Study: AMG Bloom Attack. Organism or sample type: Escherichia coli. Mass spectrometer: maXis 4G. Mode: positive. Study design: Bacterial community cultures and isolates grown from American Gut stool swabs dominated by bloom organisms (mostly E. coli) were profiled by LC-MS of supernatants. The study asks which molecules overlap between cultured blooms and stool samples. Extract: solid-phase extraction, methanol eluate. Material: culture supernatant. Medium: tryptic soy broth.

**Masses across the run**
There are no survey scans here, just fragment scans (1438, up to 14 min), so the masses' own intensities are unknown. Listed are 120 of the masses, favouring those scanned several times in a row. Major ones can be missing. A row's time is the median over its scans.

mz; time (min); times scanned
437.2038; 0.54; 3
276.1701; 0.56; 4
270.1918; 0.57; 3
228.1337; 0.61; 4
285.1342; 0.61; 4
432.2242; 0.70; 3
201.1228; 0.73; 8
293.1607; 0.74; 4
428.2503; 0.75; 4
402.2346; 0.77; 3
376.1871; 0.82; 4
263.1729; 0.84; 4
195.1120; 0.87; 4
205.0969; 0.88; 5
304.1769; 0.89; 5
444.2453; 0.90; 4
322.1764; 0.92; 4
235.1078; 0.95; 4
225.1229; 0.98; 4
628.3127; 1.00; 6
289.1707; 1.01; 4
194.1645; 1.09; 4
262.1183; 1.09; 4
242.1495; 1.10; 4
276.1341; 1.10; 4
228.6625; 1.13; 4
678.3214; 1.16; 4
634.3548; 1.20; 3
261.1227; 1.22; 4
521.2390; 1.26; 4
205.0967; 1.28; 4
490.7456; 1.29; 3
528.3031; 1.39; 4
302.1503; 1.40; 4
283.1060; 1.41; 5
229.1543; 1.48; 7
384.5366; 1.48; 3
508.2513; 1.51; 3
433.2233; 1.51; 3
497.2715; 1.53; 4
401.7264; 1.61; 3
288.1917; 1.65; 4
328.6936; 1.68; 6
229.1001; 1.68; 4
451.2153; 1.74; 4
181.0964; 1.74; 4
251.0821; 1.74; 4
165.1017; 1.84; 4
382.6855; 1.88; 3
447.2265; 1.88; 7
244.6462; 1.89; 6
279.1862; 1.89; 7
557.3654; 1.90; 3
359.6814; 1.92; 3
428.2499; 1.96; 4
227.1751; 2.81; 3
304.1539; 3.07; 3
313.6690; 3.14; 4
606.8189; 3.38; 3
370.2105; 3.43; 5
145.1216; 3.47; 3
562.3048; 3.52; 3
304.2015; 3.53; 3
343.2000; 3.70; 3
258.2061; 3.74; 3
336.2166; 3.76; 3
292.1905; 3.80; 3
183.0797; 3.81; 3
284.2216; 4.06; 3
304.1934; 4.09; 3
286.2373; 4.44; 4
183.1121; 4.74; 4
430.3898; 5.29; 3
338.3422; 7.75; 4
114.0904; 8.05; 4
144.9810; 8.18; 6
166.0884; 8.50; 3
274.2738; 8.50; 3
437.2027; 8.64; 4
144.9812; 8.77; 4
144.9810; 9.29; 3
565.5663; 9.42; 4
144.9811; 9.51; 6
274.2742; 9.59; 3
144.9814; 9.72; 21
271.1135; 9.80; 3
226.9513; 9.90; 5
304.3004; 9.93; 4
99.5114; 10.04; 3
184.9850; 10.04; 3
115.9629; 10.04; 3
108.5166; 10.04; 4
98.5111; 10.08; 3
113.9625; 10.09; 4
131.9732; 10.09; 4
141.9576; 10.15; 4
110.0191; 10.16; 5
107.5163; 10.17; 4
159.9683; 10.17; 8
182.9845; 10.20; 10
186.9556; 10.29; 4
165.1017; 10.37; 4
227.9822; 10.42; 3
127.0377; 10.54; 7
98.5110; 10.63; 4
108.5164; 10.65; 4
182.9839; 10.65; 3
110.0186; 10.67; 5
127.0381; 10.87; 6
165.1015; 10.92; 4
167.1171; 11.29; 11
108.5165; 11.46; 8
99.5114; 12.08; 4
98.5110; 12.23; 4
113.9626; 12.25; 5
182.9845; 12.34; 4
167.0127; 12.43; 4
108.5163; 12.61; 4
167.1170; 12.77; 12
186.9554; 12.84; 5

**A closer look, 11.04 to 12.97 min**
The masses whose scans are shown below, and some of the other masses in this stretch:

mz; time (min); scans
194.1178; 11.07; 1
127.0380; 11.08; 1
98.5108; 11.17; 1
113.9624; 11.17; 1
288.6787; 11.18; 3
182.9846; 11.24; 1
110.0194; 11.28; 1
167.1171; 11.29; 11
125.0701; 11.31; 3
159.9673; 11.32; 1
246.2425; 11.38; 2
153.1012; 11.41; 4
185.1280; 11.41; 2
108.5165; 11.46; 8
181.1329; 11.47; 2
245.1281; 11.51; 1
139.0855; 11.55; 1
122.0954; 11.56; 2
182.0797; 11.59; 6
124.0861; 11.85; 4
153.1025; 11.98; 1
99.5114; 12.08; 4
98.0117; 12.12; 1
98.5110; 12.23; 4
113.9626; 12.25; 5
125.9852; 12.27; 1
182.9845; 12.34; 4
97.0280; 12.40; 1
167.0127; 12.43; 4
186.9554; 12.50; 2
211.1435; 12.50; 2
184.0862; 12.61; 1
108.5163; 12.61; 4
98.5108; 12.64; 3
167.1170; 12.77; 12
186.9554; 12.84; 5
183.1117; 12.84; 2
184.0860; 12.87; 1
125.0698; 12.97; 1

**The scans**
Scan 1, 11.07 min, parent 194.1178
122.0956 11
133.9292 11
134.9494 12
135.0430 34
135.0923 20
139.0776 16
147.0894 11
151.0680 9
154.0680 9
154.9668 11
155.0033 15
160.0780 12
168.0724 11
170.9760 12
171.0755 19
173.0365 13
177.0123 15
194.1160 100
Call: Tentative composition C11H16NO2+.

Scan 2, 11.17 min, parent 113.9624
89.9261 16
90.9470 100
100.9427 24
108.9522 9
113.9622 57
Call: Probably not a sample metabolite as such: iron adduct ion, FeC2H4NO+. A better scan would help confirm this.

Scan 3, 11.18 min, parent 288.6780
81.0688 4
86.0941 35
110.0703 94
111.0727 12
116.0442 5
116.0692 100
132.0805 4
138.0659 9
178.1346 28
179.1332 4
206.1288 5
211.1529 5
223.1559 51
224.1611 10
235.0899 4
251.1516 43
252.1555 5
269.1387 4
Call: Low-mass fragments fit 86.0941 C5H12N+. Often a marker: 86.0941 (leucine or isoleucine immonium); isomers are possible.

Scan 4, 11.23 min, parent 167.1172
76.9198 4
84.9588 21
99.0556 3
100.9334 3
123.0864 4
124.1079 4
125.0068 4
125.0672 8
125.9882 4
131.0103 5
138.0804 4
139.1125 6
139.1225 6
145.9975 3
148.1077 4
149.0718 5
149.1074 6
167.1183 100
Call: Tentative composition C9H15N2O+. A better scan would help confirm this.

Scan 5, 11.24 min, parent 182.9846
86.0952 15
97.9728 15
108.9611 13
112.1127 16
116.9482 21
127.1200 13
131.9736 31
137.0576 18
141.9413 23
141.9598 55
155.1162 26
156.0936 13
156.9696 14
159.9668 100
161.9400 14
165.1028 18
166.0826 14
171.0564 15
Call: Reads as inorganic or metal-containing ion. A better scan would help confirm this.

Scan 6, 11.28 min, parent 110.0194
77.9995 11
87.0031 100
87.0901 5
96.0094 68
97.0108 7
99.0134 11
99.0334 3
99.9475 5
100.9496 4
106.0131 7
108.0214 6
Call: Reads as inorganic or metal-containing ion.

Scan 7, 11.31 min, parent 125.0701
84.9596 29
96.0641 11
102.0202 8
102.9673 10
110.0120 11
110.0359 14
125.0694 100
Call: Tentative composition C6H9N2O+. A better scan would help confirm this.

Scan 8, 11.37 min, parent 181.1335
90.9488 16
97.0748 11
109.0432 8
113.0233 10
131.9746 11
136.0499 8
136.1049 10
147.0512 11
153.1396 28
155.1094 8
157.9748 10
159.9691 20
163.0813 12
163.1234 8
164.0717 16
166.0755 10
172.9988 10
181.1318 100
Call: Tentative composition C10H17N2O+.

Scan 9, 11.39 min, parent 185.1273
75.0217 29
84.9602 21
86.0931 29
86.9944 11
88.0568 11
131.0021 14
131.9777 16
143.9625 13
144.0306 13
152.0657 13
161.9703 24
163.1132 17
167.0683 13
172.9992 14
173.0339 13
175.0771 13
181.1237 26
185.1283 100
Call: Tentative composition C9H17N2O2+. A better scan would help confirm this. Some main peaks are unassigned, so the spectrum may be mixed.

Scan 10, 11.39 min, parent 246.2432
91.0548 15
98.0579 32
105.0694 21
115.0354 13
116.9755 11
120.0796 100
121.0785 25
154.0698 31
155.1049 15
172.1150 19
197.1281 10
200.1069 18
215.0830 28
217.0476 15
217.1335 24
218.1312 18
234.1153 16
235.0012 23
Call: Tentative composition C14H32NO2+. A better scan would help confirm this.

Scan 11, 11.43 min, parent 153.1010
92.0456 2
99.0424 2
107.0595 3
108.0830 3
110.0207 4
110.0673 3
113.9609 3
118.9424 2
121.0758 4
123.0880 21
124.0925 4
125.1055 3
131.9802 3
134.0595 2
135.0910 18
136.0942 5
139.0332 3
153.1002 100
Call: Tentative composition C8H13N2O+. A better scan would help confirm this.

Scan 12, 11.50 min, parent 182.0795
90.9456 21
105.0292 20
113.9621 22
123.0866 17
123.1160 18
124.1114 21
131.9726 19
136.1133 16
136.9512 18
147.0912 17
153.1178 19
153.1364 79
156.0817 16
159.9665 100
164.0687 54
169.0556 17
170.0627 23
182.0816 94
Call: Tentative composition C9H12NO3+. A better scan would help confirm this. Some main peaks are unassigned, so the spectrum may be mixed.

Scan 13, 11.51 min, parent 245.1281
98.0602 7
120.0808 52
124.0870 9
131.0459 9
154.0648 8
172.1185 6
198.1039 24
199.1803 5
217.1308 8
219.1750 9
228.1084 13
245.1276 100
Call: Tentative composition C14H17N2O2+.
Peak formulas, by exact mass:
  98.0602: C5H8NO+ (loss of C9H9NO)
  120.0808: C8H10N+ (loss of C6H7NO2)
  154.0648: C11H8N+ (loss of C3H9NO2)
  217.1308: C13H17N2O+ (loss of CO)
  245.1276: C14H17N2O2+ precursor

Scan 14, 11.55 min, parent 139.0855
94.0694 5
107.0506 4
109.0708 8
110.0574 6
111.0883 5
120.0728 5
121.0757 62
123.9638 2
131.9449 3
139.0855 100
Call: Ion formula C7H11N2O+; adduct and structure open. A better scan would help confirm this.
Peak formulas, by exact mass:
  110.0574: C6H8NO+ (loss of CH3N)
  121.0757: C7H9N2+ (loss of H2O)
  139.0855: C7H11N2O+ precursor

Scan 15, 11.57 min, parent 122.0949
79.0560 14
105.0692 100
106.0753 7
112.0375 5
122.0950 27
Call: Tentative composition C8H12N+.
Peak formulas, by exact mass:
  105.0692: C8H9+ (loss of NH3)
  122.0950: C8H12N+ precursor

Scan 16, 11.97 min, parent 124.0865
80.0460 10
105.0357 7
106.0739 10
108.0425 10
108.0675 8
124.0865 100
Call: Ion formula C6H10N3+; adduct and structure open. A better scan would help confirm this.

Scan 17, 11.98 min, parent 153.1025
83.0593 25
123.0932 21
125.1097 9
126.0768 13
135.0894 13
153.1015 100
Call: C8H13N2O+; most likely C8H12N2O as [M+H]+. No structure assigned.
Peak formulas, by exact mass:
  83.0593: C4H7N2+ (loss of C4H6O)
  135.0894: C8H11N2+ (loss of H2O)
  153.1015: C8H13N2O+ precursor

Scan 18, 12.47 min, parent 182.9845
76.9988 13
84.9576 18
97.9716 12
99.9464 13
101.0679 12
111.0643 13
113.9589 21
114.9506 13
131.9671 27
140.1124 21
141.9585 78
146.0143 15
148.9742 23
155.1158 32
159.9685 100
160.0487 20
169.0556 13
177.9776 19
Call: Reads as inorganic or metal-containing ion. A better scan would help confirm this.

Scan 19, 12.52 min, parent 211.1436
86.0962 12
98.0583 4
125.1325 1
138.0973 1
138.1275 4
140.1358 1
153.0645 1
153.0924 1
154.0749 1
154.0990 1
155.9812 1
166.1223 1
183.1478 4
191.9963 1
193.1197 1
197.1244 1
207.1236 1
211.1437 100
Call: Ion formula C11H19N2O2+; adduct and structure open.
Ranked candidates for C11H18N2O2 [M+H]+:
  0.13 Cyclo(proline-leucine), CC(C)CC1NC(=O)C2CCCN2C1=O
  0.10 CCCCC1NC(=O)C2CCCN2C1=O
  0.77 none of these
Peak formulas, by exact mass:
  86.0962: C5H12N+ (loss of C6H7NO2)
  98.0583: C5H8NO+ (loss of C6H11NO)
  125.1325: C9H17+ (loss of C2H2N2O2)
  138.1275: C9H16N+ (loss of C2H3NO2)
  153.0645: C7H9N2O2+ (loss of C4H10)
  166.1223: C10H16NO+ (loss of CH3NO)
  183.1478: C10H19N2O+ (loss of CO)
  211.1437: C11H19N2O2+ precursor

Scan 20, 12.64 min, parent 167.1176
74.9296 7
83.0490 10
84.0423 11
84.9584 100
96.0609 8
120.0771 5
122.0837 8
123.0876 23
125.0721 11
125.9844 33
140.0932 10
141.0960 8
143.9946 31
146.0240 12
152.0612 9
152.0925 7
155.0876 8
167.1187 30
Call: Tentative composition C9H15N2O+. A better scan would help confirm this. Some main peaks are unassigned, so the spectrum may be mixed.

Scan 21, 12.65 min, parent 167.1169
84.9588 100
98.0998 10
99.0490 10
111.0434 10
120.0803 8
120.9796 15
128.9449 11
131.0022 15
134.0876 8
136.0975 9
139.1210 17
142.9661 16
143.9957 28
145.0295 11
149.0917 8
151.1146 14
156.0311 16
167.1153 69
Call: Tentative composition C9H15N2O+. A better scan would help confirm this. Some main peaks are unassigned, so the spectrum may be mixed.

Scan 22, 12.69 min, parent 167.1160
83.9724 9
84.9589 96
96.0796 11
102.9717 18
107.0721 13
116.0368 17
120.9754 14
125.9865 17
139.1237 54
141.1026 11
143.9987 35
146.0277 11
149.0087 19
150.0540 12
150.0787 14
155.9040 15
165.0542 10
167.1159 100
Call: Not annotated.

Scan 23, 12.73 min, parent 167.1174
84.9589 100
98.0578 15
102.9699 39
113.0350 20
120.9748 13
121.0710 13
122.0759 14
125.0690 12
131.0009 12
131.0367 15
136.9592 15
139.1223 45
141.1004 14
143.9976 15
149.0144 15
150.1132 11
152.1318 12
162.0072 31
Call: Precursor loses CO to 139.1223, C3H6 to 125.0690. Low-mass fragments fit 139.1223 C8H15N2+.

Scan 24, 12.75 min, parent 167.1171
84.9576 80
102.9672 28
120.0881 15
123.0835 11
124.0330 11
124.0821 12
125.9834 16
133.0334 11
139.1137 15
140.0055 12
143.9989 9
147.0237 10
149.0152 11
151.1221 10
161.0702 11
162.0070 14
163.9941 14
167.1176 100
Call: Tentative composition C9H15N2O+. A better scan would help confirm this. Some main peaks are unassigned, so the spectrum may be mixed.

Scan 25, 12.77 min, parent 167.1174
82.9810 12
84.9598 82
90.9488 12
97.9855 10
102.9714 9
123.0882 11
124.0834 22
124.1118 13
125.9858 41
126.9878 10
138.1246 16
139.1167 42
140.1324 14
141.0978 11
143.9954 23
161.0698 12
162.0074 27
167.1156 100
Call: Tentative composition C9H15N2O+. A better scan would help confirm this. Some main peaks are unassigned, so the spectrum may be mixed.

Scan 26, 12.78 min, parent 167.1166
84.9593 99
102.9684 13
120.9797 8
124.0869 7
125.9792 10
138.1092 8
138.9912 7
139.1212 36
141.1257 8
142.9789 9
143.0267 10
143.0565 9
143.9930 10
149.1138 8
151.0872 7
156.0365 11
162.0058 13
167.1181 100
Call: Tentative composition C9H15N2O+. A better scan would help confirm this. Some main peaks are unassigned, so the spectrum may be mixed.

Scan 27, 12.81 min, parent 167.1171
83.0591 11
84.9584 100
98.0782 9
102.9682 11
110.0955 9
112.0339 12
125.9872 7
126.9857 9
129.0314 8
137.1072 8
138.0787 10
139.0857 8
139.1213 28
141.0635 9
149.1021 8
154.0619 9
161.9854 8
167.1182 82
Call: Tentative composition C9H15N2O+. A better scan would help confirm this. Some main peaks are unassigned, so the spectrum may be mixed.

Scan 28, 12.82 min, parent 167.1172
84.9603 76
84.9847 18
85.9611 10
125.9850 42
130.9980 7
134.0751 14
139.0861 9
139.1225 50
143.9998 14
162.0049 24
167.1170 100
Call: Tentative composition C9H15N2O+. A better scan would help confirm this. Some main peaks are unassigned, so the spectrum may be mixed.

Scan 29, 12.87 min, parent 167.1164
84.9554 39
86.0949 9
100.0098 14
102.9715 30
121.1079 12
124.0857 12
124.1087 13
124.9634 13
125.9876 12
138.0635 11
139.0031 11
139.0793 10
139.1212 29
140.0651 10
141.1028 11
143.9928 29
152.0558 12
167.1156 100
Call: Tentative composition C9H15N2O+. A better scan would help confirm this.

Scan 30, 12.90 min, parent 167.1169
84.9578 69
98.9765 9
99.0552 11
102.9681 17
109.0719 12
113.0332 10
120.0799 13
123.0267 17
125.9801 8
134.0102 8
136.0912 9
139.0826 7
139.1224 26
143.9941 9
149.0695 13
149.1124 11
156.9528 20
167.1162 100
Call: Tentative composition C9H15N2O+. A better scan would help confirm this. Some main peaks are unassigned, so the spectrum may be mixed.

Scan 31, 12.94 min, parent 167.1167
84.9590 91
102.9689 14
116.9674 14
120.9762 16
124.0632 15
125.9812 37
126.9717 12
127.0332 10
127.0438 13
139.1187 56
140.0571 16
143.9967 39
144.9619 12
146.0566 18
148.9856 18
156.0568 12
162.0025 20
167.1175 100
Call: Tentative composition C9H15N2O+. A better scan would help confirm this. Some main peaks are unassigned, so the spectrum may be mixed.

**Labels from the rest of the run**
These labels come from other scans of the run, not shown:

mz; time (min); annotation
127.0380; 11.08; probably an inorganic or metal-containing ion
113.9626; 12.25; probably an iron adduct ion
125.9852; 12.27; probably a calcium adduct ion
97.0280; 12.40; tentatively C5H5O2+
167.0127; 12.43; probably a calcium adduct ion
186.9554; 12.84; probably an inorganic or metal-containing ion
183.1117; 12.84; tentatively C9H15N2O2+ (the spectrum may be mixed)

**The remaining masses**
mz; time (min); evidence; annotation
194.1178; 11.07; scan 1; tentatively C11H16NO2+
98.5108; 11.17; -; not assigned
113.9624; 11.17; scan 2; probably an iron adduct ion
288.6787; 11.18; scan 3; not assigned
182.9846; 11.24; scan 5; probably an inorganic or metal-containing ion
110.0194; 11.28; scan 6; probably an inorganic or metal-containing ion
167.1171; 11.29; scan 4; tentatively C9H15N2O+
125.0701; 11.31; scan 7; tentatively C6H9N2O+
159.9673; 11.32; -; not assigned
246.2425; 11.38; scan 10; tentatively C14H32NO2+
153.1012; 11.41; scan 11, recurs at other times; tentatively C8H13N2O+ (perhaps background, or a peak's tail)
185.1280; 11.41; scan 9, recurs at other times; tentatively C9H17N2O2+ (the spectrum may be mixed) (perhaps background, or a peak's tail)
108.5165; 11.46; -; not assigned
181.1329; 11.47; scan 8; tentatively C10H17N2O+
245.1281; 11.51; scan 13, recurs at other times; tentatively C14H17N2O2+ (perhaps background, or a peak's tail)
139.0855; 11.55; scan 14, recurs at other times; probably C7H11N2O+ (perhaps background, or a peak's tail)
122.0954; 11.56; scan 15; tentatively C8H12N+
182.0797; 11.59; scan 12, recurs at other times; tentatively C9H12NO3+ (the spectrum may be mixed) (perhaps background, or a peak's tail)
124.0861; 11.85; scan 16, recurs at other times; probably C6H10N3+ (perhaps background, or a peak's tail)
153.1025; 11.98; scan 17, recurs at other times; probably C8H12N2O [M+H]+ (perhaps background, or a peak's tail)
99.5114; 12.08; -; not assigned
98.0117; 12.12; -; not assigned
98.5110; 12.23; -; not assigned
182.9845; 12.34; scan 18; probably an inorganic or metal-containing ion
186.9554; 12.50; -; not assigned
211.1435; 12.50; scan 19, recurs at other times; C11H19N2O2+ (perhaps background, or a peak's tail)
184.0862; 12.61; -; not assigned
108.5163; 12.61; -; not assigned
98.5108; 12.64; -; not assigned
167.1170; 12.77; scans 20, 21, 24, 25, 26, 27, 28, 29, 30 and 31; tentatively C9H15N2O+ (the spectrum may be mixed)
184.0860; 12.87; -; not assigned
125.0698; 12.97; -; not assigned